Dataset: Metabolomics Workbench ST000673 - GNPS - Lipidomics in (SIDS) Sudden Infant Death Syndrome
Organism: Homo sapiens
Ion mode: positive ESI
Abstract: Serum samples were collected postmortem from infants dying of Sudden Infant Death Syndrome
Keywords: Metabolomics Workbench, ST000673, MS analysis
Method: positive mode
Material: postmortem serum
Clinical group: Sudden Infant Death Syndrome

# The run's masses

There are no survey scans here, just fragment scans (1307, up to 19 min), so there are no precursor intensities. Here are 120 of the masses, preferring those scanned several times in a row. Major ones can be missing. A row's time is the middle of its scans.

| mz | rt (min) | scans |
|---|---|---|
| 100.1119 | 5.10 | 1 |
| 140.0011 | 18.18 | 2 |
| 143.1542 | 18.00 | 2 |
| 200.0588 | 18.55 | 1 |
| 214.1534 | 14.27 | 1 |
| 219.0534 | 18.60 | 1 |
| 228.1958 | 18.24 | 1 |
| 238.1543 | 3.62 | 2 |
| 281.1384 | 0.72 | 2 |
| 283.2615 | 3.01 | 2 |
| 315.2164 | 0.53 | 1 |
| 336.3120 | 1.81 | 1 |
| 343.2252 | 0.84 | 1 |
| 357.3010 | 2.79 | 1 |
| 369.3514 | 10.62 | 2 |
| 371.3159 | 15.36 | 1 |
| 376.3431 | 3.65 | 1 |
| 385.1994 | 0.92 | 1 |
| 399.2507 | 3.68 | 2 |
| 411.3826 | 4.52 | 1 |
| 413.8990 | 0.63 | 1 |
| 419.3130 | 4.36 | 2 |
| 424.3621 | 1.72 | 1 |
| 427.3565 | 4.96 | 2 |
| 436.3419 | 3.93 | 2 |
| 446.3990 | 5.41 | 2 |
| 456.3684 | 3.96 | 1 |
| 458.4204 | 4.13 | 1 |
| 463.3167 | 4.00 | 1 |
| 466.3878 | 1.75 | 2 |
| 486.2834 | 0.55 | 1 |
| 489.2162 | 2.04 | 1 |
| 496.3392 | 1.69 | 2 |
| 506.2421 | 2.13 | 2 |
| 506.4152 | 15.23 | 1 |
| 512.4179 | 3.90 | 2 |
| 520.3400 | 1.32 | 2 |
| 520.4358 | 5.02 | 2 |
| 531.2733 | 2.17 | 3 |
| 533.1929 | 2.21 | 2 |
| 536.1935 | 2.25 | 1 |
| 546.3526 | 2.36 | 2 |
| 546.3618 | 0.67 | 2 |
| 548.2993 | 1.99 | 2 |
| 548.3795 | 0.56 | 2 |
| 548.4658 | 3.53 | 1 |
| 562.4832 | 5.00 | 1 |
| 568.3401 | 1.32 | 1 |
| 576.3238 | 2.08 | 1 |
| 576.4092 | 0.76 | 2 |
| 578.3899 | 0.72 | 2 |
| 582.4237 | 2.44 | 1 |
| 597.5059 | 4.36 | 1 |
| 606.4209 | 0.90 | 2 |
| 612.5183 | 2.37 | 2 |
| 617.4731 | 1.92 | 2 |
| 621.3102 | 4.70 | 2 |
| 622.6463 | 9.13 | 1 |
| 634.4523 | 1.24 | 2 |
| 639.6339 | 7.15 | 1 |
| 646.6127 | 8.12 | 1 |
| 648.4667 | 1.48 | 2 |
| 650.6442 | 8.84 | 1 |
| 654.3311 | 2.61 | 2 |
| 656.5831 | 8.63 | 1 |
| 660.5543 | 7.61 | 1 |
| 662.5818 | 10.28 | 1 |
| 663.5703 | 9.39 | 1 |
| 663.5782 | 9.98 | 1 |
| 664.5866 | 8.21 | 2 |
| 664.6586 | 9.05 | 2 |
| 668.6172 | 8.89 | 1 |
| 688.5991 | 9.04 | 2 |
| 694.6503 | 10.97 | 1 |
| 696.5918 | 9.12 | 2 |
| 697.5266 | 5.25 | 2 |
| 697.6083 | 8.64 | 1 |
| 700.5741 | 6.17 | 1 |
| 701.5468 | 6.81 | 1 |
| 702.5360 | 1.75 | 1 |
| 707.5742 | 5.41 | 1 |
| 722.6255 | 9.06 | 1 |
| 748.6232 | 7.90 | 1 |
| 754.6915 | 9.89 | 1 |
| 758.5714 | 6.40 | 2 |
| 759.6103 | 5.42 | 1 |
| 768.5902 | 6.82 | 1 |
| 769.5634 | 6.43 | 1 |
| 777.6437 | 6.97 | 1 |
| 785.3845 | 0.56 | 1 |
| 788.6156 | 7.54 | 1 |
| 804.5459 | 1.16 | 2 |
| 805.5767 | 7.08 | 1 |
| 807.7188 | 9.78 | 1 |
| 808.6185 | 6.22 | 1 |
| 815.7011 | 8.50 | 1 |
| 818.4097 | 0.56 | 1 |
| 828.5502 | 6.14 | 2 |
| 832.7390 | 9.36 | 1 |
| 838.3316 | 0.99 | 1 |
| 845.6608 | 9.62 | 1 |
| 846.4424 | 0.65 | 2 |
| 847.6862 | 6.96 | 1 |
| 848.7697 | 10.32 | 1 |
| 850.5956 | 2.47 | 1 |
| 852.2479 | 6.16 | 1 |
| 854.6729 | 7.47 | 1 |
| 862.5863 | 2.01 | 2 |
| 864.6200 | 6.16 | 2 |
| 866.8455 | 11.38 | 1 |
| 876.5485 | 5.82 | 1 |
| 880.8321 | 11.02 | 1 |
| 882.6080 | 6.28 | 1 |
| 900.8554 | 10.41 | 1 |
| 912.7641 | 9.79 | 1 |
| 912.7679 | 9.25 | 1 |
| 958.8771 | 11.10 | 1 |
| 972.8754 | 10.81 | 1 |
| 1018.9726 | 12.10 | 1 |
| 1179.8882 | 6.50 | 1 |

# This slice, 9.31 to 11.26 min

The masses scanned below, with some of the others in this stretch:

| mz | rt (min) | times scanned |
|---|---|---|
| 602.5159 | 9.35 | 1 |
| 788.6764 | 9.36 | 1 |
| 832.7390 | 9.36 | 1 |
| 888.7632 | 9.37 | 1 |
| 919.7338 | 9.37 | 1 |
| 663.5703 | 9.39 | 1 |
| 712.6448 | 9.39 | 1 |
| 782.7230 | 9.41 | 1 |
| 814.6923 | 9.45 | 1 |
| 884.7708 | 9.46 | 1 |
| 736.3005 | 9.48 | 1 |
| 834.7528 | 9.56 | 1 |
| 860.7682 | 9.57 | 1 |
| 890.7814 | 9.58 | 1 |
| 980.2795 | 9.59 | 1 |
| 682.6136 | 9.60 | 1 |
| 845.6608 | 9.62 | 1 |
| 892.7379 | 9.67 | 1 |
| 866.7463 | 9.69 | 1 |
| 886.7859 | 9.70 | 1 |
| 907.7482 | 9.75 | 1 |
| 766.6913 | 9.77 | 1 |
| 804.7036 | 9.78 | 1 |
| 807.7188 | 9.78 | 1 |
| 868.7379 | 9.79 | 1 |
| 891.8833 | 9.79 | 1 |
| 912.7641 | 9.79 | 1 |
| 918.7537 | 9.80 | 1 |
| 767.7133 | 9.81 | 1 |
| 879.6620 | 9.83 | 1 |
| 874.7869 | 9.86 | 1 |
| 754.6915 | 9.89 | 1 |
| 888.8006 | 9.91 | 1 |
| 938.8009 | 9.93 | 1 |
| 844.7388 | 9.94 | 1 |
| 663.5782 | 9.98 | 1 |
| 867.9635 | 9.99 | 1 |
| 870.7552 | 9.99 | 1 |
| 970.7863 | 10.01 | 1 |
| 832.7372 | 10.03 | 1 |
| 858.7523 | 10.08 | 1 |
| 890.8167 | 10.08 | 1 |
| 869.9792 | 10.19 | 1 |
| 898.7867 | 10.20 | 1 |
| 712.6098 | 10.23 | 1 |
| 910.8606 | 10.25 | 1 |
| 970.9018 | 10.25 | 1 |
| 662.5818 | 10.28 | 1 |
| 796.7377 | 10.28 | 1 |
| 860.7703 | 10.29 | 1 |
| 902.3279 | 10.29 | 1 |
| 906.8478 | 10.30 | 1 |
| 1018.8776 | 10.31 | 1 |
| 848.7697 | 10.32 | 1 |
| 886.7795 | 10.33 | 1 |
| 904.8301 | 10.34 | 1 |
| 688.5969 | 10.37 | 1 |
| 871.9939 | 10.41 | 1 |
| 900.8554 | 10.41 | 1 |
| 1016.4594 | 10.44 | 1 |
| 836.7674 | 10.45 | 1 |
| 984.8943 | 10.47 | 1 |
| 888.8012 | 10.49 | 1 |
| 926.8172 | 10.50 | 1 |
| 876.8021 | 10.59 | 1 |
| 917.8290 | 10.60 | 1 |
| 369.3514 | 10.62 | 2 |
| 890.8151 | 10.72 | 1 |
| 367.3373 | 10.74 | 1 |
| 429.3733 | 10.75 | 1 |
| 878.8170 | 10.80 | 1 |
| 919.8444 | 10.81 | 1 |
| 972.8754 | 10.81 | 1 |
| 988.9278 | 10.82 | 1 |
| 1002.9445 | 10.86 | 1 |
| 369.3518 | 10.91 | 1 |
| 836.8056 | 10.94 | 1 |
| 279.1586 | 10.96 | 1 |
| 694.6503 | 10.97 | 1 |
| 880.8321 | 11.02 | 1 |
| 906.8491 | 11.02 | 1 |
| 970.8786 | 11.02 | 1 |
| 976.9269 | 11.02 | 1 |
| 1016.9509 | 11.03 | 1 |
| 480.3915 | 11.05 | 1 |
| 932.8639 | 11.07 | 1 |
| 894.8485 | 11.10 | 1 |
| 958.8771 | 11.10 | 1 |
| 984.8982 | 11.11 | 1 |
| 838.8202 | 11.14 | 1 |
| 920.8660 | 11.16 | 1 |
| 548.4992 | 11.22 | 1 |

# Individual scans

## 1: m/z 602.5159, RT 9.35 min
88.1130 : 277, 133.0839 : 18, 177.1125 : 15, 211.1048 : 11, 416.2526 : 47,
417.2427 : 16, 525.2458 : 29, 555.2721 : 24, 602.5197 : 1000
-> Small ions: 88.1130 C5H14N+. Formula candidates: C38H68NO4+, score 0.34.

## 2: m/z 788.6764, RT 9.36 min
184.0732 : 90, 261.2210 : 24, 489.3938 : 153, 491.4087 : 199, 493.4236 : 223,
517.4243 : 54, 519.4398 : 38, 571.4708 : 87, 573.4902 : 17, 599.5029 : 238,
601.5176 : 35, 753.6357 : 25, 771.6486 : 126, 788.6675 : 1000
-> Level 3: TG 46:4 | C49H86O6 | [M+NH4]+.
Peak assignments:
- 788.6675 C49H90NO6+ (precursor)
- 771.6486 C49H87O6+
- 753.6357 C49H85O5+
- 601.5176 C39H69O4+
- 599.5029 C39H67O4+
- 573.4902 C37H65O4+
- 571.4708 C37H63O4+
- 519.4398 C33H59O4+
- 517.4243 C33H57O4+
- 493.4236 C31H57O4+
- 491.4087 C31H55O4+
- 489.3938 C31H53O4+
- 261.2210 C18H29O+

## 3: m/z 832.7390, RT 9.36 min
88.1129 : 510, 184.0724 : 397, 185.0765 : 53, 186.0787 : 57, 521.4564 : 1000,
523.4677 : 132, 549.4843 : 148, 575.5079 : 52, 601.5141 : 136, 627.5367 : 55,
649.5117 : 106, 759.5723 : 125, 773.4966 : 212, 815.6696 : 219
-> Precursor ion composition C52H98NO6+; no structure assigned.
Peak assignments:
- 521.4564 C33H61O4+
- 88.1129 C5H14N+

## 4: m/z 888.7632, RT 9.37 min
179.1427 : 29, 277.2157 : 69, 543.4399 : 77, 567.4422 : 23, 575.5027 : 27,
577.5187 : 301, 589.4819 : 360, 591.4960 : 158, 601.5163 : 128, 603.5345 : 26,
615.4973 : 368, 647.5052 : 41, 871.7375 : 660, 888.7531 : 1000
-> Likely formula C55H98O7 ([M+NH4]+, ion C55H102NO7+). (p = 0.99). Class: Glycerolipids.
Peak assignments:
- 871.7375 C55H99O7+
- 615.4973 C39H67O5+
- 601.5163 C39H69O4+
- 591.4960 C37H67O5+
- 589.4819 C37H65O5+
- 577.5187 C37H69O4+
- 575.5027 C37H67O4+
- 543.4399 C35H59O4+
- 277.2157 C18H29O2+
- 179.1427 C12H19O+

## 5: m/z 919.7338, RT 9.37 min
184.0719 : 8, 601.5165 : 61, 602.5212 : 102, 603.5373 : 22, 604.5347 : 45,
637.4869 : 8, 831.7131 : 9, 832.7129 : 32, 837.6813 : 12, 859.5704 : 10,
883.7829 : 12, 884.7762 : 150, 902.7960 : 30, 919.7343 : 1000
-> The ion is C57H100NaO7+. Another ion of the same compound would help confirm this.

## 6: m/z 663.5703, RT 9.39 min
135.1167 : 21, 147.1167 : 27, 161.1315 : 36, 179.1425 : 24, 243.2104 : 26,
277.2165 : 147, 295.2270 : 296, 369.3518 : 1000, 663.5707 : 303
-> Likely formula C45H74O3 ([M+H]+, ion C45H75O3+). (p = 1.00). Class: Steroids and steroid derivatives.
Peak assignments:
- 663.5707 C45H75O3+ (precursor)
- 369.3518 C27H45+
- 295.2270 C18H31O3+
- 277.2165 C18H29O2+
Chance of each structure for C45H74O3 [M+H]+:
- 14% CCCCCc1oc(CCCCCCC(=O)OC2CCC3(C)C(=CCC4C3CCC3(C)C(C(C)CCCC(C)C)CCC43)C2)c(C)c1C
- 86% other

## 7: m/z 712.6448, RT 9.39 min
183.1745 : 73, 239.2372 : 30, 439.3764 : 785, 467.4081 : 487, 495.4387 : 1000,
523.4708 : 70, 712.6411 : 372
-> triacylglycerol; TG 40:0; C43H82O6; [M+NH4]+.
Peak assignments:
- 712.6411 C43H86NO6+ (precursor)
- 523.4708 C33H63O4+
- 495.4387 C31H59O4+
- 467.4081 C29H55O4+
- 439.3764 C27H51O4+
- 183.1745 C12H23O+

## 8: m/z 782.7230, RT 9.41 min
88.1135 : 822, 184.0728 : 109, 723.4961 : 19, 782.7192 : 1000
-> The ion is C48H96NO6+.

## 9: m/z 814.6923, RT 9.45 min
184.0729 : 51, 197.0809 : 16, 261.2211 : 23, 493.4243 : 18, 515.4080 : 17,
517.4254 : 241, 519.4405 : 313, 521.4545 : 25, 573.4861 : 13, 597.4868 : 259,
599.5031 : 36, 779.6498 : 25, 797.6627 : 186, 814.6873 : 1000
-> triacylglycerol; TG 48:5; C51H88O6; [M+NH4]+.
Peak assignments:
- 814.6873 C51H92NO6+ (precursor)
- 797.6627 C51H89O6+
- 599.5031 C39H67O4+
- 597.4868 C39H65O4+
- 573.4861 C37H65O4+
- 521.4545 C33H61O4+
- 519.4405 C33H59O4+
- 517.4254 C33H57O4+
- 515.4080 C33H55O4+
- 493.4243 C31H57O4+
- 261.2211 C18H29O+
- 197.0809 C10H13O4+

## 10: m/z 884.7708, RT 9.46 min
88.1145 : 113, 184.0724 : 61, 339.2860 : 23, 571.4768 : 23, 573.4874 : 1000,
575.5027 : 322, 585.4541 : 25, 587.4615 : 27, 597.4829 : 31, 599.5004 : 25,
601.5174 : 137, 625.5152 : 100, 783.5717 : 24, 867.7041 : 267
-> The ion is C56H102NO6+. (p = 0.99). Class: Glycerolipids.
Peak assignments:
- 601.5174 C39H69O4+
- 575.5027 C37H67O4+
- 573.4874 C37H65O4+

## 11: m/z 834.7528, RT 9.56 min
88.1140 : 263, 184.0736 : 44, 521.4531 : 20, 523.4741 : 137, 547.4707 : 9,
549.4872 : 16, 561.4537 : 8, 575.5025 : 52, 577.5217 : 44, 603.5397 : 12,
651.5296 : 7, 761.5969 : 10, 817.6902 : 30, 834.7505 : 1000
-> The ion is C52H100NO6+.

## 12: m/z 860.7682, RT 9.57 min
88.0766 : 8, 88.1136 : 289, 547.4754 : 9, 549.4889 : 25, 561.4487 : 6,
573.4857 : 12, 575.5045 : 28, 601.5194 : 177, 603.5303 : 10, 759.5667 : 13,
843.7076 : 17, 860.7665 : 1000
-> The ion is C54H102NO6+.

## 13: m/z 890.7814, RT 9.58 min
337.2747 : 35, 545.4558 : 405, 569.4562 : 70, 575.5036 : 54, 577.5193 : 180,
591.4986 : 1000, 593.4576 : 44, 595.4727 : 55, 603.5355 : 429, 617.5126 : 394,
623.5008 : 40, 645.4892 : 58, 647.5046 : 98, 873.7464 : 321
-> The ion is C55H104NO7+. (p = 0.99). Class: Glycerolipids.
Peak assignments:
- 617.5126 C39H69O5+
- 603.5355 C39H71O4+
- 591.4986 C37H67O5+
- 577.5193 C37H69O4+
- 575.5036 C37H67O4+
- 545.4558 C35H61O4+

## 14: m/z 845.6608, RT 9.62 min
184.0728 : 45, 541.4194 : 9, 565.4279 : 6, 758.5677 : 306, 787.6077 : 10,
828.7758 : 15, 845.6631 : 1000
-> The ion is C53H90NaO6+. Another ion of the same compound would help confirm this.

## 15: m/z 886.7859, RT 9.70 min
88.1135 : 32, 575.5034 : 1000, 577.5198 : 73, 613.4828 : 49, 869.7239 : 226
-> Likely formula C56H100O6 ([M+NH4]+, ion C56H104NO6+). (p = 0.99). Class: Glycerolipids.
Peak assignments:
- 577.5198 C37H69O4+
- 575.5034 C37H67O4+

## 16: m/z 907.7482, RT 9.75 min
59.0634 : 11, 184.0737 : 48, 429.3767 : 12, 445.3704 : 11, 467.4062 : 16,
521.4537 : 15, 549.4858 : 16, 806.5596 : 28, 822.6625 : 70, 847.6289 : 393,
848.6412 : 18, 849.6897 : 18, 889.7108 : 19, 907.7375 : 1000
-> Tentative composition C57H99N2O6+. Another ion of the same compound would help confirm this.

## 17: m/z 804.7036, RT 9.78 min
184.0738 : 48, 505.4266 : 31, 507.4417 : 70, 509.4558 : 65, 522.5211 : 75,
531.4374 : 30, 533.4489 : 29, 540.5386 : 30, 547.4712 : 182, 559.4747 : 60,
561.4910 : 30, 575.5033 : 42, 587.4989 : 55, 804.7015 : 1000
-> triacylglycerol; TG 47:3; C50H90O6; [M+NH4]+.
Peak assignments:
- 804.7015 C50H94NO6+ (precursor)
- 575.5033 C37H67O4+
- 561.4910 C36H65O4+
- 559.4747 C36H63O4+
- 547.4712 C35H63O4+
- 540.5386 C34H70NO3+
- 509.4558 C32H61O4+
- 507.4417 C32H59O4+
- 505.4266 C32H57O4+

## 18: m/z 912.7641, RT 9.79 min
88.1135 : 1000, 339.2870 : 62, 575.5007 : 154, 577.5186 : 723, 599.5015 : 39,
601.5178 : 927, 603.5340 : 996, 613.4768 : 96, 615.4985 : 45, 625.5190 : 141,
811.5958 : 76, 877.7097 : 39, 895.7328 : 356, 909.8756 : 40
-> The ion is C57H102NO7+. (p = 0.99). Class: Glycerolipids.
Peak assignments:
- 625.5190 C41H69O4+
- 615.4985 C39H67O5+
- 603.5340 C39H71O4+
- 601.5178 C39H69O4+
- 577.5186 C37H69O4+
- 575.5007 C37H67O4+

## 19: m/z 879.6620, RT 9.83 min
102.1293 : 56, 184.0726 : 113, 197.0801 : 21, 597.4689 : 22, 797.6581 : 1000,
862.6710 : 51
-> Tentative composition C50H92N2O8P+.

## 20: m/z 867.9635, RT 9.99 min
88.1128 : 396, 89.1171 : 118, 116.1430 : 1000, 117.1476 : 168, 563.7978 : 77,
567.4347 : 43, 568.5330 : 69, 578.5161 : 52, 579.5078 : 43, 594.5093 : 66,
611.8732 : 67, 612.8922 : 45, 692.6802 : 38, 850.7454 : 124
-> Small ions: 116.1430 C7H18N+, 88.1128 C5H14N+.

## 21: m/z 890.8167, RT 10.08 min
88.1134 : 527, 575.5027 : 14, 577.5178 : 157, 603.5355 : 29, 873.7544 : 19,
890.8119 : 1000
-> The ion is C56H108NO6+. A better scan would help confirm this.

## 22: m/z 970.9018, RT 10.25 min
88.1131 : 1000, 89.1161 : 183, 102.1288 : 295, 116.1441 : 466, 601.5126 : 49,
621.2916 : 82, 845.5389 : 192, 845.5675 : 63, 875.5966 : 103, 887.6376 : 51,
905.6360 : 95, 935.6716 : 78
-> Small ions: 116.1441 C7H18N+, 88.1131 C5H14N+.

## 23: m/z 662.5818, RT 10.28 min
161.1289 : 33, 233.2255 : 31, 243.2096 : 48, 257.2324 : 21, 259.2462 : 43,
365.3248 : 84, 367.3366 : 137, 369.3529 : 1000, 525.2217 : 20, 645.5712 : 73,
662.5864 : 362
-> A weak lead: CE 18:4, C45H72O2, [M+NH4]+. (p = 0.67).
Peak assignments:
- 662.5864 C45H76NO2+ (precursor)
- 369.3529 C27H45+
- 367.3366 C27H43+
- 243.2096 C18H27+

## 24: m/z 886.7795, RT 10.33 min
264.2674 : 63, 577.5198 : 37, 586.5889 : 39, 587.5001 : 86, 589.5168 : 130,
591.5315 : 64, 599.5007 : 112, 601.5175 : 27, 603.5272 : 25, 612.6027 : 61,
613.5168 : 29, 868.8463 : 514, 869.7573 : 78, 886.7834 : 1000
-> The ion is C56H104NO6+.

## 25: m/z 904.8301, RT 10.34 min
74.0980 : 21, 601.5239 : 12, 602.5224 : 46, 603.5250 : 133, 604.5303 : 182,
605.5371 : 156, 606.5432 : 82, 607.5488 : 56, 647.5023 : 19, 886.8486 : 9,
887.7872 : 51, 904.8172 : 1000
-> The ion is C57H110NO6+. (p = 0.94). Class: Glycerolipids.
Peak assignments:
- 606.5432 C38H72NO4+
- 605.5371 C38H71NO4+•
- 604.5303 C38H70NO4+
- 603.5250 C38H69NO4+•

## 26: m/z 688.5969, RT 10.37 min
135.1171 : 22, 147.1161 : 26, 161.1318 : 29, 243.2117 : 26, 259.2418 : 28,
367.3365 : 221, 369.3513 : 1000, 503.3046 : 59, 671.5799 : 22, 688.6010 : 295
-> Formula candidates: C42H78N3O4+, score 0.13.

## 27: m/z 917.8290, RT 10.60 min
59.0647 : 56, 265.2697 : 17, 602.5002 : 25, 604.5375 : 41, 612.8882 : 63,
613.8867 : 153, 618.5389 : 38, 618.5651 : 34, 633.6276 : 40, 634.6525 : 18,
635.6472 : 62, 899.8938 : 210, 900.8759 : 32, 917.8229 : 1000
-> Tentative composition C57H109N2O6+. Another ion of the same compound would help confirm this.

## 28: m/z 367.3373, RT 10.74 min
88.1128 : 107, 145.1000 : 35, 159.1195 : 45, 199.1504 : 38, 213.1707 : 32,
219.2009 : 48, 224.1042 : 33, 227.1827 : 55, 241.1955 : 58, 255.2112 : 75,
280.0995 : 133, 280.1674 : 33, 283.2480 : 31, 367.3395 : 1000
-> Small ions: 88.1128 C5H14N+.

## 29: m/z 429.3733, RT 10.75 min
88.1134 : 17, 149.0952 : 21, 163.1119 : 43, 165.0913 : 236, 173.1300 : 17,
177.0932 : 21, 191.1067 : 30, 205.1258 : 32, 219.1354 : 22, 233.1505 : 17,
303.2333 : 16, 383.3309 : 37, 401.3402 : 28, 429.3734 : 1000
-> The ion is C29H49O2+. A better scan would help confirm this. (p = 0.97).
Peak assignments:
- 429.3734 C29H49O2+ (precursor)
- 401.3402 C27H45O2+
- 383.3309 C27H43O+
- 303.2333 C20H31O2+
- 191.1067 C12H15O2+
- 165.0913 C10H13O2+
- 163.1119 C11H15O+
- 149.0952 C10H13O+

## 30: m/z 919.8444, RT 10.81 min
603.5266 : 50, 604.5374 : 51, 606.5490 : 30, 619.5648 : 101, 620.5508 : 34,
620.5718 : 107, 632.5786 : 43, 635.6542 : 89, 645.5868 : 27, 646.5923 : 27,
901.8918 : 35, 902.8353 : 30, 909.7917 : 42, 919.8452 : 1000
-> Tentative composition C57H111N2O6+. Another ion of the same compound would help confirm this. (p = 0.62).
Peak assignments:
- 919.8452 C57H111N2O6+ (precursor)
- 646.5923 C42H78O4+•
- 620.5508 C38H72N2O4+•
- 606.5490 C38H72NO4+

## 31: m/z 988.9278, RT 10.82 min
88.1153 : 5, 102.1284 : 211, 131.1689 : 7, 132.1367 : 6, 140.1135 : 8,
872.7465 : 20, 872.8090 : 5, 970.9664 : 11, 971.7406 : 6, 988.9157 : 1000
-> Tentative composition C63H122NO6+. (p = 0.72)

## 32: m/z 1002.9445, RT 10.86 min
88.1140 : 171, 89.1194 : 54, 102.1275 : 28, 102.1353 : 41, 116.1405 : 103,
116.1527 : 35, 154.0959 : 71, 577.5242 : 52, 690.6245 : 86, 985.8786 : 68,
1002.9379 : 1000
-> Tentative composition C64H124NO6+.

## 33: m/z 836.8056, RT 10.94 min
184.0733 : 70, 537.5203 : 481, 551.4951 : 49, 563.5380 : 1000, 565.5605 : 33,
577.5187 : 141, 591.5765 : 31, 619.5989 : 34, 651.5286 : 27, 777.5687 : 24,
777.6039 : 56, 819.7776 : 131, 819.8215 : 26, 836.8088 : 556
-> Tentative composition C53H106NO5+. Another ion of the same compound would help confirm this. (p = 0.77).
Peak assignments:
- 836.8088 C53H106NO5+ (precursor)
- 819.7776 C53H103O5+
- 563.5380 C37H71O3+

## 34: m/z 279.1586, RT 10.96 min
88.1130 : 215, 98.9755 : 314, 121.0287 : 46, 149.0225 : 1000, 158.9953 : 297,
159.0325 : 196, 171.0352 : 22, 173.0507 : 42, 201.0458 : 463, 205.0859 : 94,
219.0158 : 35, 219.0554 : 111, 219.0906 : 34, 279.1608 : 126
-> Reads as calcium adduct ion (CaC10H27N2O4+). (p = 0.73)

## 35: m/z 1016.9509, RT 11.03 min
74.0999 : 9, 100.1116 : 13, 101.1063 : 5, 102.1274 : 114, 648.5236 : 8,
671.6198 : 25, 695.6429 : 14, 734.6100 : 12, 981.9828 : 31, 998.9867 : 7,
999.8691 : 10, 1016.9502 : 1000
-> Small ions: 102.1274 C6H16N+, 100.1116 C6H14N+.

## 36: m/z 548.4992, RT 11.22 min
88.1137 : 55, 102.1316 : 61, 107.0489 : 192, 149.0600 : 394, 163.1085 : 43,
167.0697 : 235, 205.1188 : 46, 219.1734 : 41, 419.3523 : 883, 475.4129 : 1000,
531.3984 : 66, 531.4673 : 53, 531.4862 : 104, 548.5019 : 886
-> Tentatively Irganox 1076, CCCCCCCCCCCCCCCCCCOC(=O)CCc1cc(C(C)(C)C)c(O)c(C(C)(C)C)c1 or a related isomer (C35H62O3, [M+NH4]+). (p = 0.53). Class: Fatty Acyls.
Peak assignments:
- 548.5019 C35H66NO3+ (precursor)
- 475.4129 C31H55O3+
- 419.3523 C27H47O3+
- 219.1734 C15H23O+
- 167.0697 C9H11O3+
- 149.0600 C9H9O2+
- 107.0489 C7H7O+

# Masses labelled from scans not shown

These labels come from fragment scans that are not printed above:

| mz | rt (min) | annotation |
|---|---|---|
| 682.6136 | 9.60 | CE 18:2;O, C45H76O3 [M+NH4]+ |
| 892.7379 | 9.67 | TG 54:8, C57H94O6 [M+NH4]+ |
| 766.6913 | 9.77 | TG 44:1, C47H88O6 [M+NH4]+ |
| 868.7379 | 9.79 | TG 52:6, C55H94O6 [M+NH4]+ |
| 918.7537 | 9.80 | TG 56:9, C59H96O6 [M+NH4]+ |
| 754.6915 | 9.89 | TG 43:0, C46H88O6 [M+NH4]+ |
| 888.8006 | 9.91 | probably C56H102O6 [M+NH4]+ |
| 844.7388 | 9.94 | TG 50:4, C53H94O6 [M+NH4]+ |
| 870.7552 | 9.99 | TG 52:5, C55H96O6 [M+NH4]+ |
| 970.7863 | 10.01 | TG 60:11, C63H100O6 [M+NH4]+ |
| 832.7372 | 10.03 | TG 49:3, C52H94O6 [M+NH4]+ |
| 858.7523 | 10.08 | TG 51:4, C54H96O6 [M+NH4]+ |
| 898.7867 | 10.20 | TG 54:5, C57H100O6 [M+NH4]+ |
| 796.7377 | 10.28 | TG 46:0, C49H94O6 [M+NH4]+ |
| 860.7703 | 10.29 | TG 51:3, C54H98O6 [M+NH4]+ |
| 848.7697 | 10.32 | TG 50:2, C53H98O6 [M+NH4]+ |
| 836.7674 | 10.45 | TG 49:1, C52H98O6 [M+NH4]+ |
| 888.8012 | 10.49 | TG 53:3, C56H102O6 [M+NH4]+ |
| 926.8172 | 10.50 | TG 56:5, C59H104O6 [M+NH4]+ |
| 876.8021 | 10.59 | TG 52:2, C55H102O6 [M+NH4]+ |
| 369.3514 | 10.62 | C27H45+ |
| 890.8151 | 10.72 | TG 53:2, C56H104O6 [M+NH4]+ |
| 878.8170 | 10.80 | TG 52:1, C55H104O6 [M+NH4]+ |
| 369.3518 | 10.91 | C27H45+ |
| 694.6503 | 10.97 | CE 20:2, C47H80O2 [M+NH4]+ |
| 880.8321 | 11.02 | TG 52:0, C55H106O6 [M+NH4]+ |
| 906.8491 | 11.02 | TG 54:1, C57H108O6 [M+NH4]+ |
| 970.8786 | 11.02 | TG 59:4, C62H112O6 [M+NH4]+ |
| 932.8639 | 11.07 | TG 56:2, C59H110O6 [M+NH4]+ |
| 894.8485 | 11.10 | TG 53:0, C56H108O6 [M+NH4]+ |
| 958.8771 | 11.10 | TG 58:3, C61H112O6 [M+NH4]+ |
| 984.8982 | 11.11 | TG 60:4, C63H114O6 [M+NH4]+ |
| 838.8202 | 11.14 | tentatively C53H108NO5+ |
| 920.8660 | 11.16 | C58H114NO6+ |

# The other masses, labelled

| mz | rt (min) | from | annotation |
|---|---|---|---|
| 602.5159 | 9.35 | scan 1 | no label |
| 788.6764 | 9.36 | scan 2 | TG 46:4, C49H86O6 [M+NH4]+ |
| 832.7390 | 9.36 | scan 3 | C52H98NO6+ |
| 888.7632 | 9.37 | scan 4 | probably C55H98O7 [M+NH4]+ |
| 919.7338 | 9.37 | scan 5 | probably C57H100NaO7+ |
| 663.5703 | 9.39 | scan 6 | probably C45H74O3 [M+H]+ |
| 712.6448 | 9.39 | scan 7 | TG 40:0, C43H82O6 [M+NH4]+ |
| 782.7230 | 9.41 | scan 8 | probably C48H96NO6+ |
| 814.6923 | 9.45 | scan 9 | TG 48:5, C51H88O6 [M+NH4]+ |
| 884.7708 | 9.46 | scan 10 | C56H102NO6+ |
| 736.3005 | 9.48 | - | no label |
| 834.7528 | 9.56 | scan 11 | probably C52H100NO6+ |
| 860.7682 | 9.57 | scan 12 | probably C54H102NO6+ |
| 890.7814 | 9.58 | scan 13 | C55H104NO7+ |
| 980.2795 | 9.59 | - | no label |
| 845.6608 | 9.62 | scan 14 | probably C53H90NaO6+ |
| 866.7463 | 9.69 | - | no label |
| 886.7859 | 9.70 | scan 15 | probably C56H100O6 [M+NH4]+ |
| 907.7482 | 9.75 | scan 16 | tentatively C57H99N2O6+ |
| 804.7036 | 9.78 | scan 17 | TG 47:3, C50H90O6 [M+NH4]+ |
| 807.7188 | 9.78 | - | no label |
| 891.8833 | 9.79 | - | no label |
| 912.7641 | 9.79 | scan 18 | C57H102NO7+ |
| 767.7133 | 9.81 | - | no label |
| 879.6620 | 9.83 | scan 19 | tentatively C50H92N2O8P+ |
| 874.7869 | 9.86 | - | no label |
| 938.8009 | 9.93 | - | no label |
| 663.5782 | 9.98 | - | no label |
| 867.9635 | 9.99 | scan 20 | no label |
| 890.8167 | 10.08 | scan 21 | probably C56H108NO6+ |
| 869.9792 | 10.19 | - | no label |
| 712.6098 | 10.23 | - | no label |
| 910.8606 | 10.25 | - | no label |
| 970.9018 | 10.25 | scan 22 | no label |
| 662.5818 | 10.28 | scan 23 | tentatively CE 18:4, C45H72O2 [M+NH4]+ |
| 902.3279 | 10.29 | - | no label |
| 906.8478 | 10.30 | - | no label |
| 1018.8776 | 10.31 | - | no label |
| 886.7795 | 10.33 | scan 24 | probably C56H104NO6+ |
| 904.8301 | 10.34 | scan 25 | C57H110NO6+ |
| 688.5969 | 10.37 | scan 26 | no label |
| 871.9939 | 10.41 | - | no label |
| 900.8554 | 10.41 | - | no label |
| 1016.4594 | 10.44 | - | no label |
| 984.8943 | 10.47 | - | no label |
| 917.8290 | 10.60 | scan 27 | tentatively C57H109N2O6+ |
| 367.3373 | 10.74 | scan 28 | no label |
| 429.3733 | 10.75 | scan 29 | probably C29H49O2+ |
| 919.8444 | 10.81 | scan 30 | tentatively C57H111N2O6+ |
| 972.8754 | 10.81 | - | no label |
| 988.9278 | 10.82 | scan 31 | tentatively C63H122NO6+ |
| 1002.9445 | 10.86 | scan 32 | tentatively C64H124NO6+ |
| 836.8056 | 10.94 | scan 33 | tentatively C53H106NO5+ |
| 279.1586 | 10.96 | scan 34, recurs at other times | probably a calcium adduct ion (perhaps background, or a peak's tail) |
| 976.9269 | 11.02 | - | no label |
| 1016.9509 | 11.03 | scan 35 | no label |
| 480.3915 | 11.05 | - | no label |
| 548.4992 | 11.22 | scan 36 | tentatively Irganox 1076 or an isomer, C35H62O3 [M+NH4]+, usually a lab contaminant |